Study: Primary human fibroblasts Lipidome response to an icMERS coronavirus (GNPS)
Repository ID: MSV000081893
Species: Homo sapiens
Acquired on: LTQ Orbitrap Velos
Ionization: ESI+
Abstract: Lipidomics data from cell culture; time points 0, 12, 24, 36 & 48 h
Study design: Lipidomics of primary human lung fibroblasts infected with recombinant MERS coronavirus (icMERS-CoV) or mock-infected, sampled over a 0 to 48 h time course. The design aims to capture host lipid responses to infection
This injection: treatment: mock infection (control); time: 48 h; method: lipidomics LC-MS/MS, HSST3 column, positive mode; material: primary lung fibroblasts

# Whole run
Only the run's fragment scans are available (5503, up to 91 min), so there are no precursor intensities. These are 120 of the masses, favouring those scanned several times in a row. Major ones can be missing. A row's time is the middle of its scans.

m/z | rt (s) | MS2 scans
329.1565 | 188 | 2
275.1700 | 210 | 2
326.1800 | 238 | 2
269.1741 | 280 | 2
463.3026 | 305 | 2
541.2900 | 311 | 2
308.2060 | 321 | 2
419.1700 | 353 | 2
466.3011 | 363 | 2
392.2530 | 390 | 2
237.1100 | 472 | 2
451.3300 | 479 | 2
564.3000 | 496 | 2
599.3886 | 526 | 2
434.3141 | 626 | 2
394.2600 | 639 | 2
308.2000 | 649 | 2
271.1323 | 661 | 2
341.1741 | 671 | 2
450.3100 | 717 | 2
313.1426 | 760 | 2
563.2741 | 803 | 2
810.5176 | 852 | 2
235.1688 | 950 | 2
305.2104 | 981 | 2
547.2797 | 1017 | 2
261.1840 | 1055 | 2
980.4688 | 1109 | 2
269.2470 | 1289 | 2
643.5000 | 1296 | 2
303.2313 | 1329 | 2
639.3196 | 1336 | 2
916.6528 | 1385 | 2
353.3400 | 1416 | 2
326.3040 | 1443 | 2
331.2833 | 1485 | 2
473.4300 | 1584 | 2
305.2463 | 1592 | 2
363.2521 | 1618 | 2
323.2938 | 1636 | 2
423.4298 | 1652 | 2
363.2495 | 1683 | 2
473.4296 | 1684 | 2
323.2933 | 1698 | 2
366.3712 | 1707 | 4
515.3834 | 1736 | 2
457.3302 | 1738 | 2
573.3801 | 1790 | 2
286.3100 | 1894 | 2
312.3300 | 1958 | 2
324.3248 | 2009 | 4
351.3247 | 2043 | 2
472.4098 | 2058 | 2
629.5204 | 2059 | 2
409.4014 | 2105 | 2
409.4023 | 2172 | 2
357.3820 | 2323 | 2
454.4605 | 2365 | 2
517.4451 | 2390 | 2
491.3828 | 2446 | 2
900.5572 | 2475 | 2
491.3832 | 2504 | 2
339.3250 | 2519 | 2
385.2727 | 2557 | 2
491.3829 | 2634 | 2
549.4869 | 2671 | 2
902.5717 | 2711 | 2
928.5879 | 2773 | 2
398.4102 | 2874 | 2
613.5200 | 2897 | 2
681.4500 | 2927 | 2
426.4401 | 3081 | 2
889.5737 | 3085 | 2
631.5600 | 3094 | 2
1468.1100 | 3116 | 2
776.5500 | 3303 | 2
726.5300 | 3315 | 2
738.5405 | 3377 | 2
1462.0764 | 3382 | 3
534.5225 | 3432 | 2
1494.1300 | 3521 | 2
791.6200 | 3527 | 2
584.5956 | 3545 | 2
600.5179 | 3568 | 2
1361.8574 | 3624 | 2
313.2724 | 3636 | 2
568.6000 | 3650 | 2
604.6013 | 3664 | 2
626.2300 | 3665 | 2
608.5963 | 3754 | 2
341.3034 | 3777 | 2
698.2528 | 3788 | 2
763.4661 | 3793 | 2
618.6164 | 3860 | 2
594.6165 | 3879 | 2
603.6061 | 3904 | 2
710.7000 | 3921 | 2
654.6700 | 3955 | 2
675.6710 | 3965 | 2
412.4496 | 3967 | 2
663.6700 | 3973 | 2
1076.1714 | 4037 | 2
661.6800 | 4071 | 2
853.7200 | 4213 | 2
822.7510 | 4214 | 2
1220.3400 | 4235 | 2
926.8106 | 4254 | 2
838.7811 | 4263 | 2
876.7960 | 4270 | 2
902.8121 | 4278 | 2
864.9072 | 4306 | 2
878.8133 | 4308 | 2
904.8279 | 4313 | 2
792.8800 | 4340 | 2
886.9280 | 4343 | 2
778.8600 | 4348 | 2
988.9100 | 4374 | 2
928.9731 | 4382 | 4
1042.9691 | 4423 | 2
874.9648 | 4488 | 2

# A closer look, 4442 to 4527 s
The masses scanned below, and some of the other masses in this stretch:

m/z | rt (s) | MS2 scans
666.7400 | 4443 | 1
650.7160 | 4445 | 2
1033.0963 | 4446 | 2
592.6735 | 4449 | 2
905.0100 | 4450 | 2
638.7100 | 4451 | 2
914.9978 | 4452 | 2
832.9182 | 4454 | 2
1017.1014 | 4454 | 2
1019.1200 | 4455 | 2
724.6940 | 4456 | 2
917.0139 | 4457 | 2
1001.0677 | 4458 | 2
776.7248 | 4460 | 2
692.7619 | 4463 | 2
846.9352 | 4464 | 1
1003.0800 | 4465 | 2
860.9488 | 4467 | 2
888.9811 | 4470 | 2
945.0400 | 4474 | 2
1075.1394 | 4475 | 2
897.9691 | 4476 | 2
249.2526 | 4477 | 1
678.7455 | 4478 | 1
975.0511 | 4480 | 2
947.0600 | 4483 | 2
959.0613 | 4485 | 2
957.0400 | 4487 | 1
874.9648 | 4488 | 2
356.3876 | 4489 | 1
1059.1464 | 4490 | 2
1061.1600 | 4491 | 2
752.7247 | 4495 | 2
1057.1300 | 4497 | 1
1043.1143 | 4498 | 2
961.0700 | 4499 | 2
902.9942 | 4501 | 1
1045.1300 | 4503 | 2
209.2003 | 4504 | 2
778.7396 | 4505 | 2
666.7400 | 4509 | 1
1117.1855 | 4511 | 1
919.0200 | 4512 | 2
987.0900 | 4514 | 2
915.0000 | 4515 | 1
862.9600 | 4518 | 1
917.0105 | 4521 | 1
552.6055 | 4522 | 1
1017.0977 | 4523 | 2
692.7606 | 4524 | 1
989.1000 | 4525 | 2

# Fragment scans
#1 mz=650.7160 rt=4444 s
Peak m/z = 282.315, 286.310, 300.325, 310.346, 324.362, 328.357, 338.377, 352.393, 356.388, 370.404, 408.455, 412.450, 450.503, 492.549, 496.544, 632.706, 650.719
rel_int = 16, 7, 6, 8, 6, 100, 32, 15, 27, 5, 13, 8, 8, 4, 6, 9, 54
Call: Tentative composition C44H92NO+. Estimated probability 0.68.
Fragment ions: 650.719 = C44H92NO+ (precursor); 632.706 = C44H90N+ loss of H2O; 496.544 = C33H70NO+ loss of C11H22; 492.549 = C34H70N+ loss of C10H22O; 450.503 = C31H64N+; 412.450 = C27H58NO+; 408.455 = C28H58N+; 370.404 = C24H52NO+; 356.388 = C23H50NO+; 352.393 = C24H50N+; 338.377 = C23H48N+; 328.357 = C21H46NO+; 324.362 = C22H46N+; 310.346 = C21H44N+; 300.325 = C19H42NO+; 286.310 = C18H40NO+; 282.315 = C19H40N+

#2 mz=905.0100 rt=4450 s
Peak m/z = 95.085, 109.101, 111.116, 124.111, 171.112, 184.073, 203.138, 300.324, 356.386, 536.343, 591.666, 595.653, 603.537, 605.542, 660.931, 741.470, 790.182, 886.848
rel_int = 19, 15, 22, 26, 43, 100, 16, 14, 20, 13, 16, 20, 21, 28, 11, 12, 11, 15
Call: Small ions: 124.111 C8H14N+, 111.116 C8H15+, 109.101 C8H13+, 95.085 C7H11+. Formula: undetermined. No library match.

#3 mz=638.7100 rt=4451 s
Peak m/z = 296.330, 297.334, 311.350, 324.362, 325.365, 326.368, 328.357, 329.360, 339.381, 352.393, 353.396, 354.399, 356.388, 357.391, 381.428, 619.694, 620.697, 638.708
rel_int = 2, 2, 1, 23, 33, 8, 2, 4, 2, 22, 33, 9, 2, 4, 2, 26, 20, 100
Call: Likely inorganic or metal-containing ion. A better scan would help confirm this. Estimated probability 0.78.

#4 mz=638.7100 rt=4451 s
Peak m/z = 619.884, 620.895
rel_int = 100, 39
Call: Likely inorganic or metal-containing ion. A better scan would help confirm this. Estimated probability 0.78.

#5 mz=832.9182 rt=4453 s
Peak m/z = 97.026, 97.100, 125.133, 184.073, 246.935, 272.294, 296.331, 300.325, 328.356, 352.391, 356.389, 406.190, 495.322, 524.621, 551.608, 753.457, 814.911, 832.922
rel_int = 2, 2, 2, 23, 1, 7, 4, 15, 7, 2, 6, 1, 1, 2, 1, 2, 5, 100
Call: Precursor loses H2O to 814.911. Small ions: 125.133 C9H17+, 97.100 C7H13+. Formula: undetermined. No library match.

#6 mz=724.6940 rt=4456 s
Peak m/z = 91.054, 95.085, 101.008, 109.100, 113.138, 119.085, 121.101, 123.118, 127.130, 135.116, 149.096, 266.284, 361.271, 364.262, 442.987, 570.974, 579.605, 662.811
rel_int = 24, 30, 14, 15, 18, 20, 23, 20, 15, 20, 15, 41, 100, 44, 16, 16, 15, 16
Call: Tentative composition C49H90NO2+.

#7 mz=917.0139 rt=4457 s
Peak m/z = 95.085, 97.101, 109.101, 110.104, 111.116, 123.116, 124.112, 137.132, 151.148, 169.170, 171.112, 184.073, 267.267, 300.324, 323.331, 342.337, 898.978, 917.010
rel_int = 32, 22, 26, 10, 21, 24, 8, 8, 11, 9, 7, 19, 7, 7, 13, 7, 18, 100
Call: Small ions: 169.170 C10H21N2+, 151.148 C11H19+, 137.132 C10H17+, 124.112 C8H14N+, 123.116 C9H15+, 111.116 C8H15+, 109.101 C8H13+, 97.101 C7H13+, 95.085 C7H11+. Formula: undetermined. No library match.

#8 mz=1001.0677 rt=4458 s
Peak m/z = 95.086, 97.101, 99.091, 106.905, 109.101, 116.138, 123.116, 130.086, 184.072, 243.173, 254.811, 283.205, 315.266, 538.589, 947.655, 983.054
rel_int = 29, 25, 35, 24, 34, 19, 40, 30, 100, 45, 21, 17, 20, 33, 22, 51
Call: Small ions: 123.116 C9H15+, 109.101 C8H13+, 99.091 C5H11N2+, 97.101 C7H13+, 95.086 C7H11+. Formula: undetermined. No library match.

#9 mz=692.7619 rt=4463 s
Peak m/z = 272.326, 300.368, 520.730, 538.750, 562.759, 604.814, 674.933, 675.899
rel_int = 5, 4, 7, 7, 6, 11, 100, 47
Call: Likely inorganic or metal-containing ion. A better scan would help confirm this. Estimated probability 0.77.

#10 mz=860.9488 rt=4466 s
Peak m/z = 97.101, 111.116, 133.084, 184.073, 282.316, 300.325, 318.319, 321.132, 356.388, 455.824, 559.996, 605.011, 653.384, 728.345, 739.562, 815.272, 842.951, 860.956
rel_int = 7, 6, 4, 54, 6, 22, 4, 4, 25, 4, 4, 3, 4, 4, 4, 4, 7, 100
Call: Small ions: 111.116 C8H15+, 97.101 C7H13+. Formula: undetermined. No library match.

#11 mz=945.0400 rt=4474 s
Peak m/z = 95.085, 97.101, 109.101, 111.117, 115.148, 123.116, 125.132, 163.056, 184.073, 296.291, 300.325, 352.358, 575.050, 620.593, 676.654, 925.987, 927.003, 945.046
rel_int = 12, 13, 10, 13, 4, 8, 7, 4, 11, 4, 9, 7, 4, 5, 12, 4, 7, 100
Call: Small ions: 125.132 C9H17+, 123.116 C9H15+, 115.148 C8H19+, 111.117 C8H15+, 109.101 C8H13+, 97.101 C7H13+, 95.085 C7H11+. Formula: undetermined. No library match.

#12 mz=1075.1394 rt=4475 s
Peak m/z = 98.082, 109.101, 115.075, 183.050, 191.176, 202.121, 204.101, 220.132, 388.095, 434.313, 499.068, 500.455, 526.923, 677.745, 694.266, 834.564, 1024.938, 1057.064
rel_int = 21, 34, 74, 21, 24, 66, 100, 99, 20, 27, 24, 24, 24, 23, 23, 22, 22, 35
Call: Small ions: 115.075 C6H11O2+, 109.101 C8H13+. Formula: undetermined. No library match.

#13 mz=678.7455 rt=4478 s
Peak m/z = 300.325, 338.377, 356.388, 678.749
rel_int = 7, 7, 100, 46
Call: C46H96NO+ fits the precursor's mass; [M+H]+ of C46H95NO. Structure not assigned.
Fragment ions: 678.749 = C46H96NO+ (precursor); 356.388 = C23H50NO+; 338.377 = C23H48N+; 300.325 = C19H42NO+

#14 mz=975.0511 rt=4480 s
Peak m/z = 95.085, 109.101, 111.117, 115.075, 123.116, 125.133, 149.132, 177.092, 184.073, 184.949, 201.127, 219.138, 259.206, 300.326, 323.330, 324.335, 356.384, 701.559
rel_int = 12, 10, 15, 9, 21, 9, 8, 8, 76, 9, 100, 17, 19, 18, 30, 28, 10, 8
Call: Small ions: 149.132 C11H17+, 125.133 C9H17+, 123.116 C9H15+, 111.117 C8H15+, 109.101 C8H13+, 95.085 C7H11+. Formula: undetermined. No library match.

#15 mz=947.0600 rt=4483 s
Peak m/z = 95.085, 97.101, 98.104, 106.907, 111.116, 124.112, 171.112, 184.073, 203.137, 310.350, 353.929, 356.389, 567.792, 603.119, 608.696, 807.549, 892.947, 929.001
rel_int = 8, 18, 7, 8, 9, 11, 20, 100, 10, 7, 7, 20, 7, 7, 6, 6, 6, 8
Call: Small ions: 124.112 C8H14N+, 111.116 C8H15+, 97.101 C7H13+, 95.085 C7H11+. Formula: undetermined. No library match.

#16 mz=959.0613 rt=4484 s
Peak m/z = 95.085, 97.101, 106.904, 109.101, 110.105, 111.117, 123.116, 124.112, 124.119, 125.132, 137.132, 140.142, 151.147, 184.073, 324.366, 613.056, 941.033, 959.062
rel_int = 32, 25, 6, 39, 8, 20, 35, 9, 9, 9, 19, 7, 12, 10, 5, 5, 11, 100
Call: Small ions: 151.147 C11H19+, 140.142 C9H18N+, 137.132 C10H17+, 125.132 C9H17+, 124.112 C8H14N+, 123.116 C9H15+, 111.117 C8H15+, 109.101 C8H13+, 97.101 C7H13+, 95.085 C7H11+. Formula: undetermined. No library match.

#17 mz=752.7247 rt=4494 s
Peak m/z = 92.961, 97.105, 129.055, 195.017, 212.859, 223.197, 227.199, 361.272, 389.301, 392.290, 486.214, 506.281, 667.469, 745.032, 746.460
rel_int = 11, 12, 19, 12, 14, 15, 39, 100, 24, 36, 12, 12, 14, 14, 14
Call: Ion formula C51H94NO2+; adduct and structure open. A better scan would help confirm this.

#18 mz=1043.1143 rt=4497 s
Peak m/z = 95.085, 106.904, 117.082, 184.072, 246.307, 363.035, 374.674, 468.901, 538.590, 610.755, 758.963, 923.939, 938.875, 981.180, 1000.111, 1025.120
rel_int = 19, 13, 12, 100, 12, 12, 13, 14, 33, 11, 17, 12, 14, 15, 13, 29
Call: Precursor loses HNCO to 1000.111. Small ions: 95.085 C7H11+. Formula: undetermined. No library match.

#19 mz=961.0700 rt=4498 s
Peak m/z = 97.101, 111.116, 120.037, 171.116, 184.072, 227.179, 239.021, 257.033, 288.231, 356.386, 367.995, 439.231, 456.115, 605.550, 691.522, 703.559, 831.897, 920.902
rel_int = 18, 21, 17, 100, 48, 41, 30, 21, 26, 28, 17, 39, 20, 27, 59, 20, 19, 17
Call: Small ions: 171.116 C13H15+, 111.116 C8H15+, 97.101 C7H13+. Formula: undetermined. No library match.

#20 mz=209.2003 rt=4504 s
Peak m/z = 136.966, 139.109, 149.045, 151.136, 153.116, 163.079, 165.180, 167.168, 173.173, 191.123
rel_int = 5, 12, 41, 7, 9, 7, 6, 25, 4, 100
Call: Ion formula C13H25N2+; adduct and structure open. A better scan would help confirm this. Much of the strong signal is not assigned to this ion.

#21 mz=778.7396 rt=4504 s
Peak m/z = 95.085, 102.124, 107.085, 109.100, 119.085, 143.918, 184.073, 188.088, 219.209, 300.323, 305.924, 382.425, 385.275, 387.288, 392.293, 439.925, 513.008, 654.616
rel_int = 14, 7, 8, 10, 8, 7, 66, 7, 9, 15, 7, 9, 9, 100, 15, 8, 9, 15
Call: Small ions: 119.085 C9H11+, 109.100 C8H13+, 107.085 C8H11+, 95.085 C7H11+. Formula: undetermined. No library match.

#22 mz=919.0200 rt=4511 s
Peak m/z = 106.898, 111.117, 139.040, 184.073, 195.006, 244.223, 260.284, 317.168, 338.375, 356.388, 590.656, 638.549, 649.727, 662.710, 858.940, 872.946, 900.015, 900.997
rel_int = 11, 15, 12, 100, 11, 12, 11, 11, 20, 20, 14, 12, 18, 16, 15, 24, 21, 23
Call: Small ions: 111.117 C8H15+. Formula: undetermined. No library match.

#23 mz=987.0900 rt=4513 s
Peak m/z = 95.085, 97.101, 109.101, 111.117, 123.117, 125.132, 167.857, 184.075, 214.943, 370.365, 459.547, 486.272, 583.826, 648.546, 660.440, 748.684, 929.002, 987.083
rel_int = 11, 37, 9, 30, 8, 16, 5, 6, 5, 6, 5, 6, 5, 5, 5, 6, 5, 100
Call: Small ions: 125.132 C9H17+, 123.117 C9H15+, 111.117 C8H15+, 109.101 C8H13+, 97.101 C7H13+, 95.085 C7H11+. Formula: undetermined. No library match.

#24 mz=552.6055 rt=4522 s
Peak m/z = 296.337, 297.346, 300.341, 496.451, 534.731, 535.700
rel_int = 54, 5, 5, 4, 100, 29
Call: Likely inorganic or metal-containing ion. Estimated probability 0.80.

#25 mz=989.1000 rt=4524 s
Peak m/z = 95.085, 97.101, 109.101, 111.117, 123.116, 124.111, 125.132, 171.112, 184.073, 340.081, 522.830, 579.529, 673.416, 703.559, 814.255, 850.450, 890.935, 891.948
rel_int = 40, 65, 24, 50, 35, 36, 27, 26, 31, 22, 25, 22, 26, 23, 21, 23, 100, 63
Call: Small ions: 125.132 C9H17+, 124.111 C8H14N+, 123.116 C9H15+, 111.117 C8H15+, 109.101 C8H13+, 97.101 C7H13+, 95.085 C7H11+. Formula: undetermined. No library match.

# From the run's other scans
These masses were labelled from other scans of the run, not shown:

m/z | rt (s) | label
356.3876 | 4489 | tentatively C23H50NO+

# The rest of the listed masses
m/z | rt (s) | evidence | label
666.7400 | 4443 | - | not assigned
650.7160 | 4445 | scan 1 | tentatively C44H92NO+
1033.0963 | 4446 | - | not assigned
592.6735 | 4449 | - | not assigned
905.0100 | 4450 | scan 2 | not assigned
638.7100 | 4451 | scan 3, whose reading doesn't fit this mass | not assigned
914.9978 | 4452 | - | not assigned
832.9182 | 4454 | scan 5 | not assigned
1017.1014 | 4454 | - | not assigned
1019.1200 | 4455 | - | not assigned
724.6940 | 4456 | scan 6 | tentatively C49H90NO2+
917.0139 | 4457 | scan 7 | not assigned
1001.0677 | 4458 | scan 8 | not assigned
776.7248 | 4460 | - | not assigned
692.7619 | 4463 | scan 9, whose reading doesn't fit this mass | not assigned
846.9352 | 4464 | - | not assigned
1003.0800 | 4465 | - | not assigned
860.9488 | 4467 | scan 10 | not assigned
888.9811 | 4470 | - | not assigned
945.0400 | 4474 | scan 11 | not assigned
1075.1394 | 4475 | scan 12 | not assigned
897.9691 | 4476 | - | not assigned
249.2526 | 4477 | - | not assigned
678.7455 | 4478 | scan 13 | probably C46H95NO [M+H]+
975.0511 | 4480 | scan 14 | not assigned
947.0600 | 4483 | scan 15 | not assigned
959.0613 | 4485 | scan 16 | not assigned
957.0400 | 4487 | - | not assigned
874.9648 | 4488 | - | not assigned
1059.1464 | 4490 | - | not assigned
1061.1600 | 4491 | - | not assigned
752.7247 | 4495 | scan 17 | probably C51H94NO2+
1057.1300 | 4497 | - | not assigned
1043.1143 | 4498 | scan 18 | not assigned
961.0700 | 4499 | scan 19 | not assigned
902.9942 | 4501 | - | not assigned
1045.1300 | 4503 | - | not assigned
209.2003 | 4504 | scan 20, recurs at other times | probably C13H25N2+ (the spectrum may be mixed) (perhaps background, or a peak's tail)
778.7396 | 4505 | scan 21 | not assigned
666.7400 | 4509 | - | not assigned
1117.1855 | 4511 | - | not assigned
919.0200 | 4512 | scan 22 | not assigned
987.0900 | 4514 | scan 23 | not assigned
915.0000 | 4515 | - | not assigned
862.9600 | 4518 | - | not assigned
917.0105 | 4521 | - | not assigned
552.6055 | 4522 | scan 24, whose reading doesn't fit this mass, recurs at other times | not assigned (perhaps background, or a peak's tail)
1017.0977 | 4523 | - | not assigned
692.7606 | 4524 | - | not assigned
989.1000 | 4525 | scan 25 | not assigned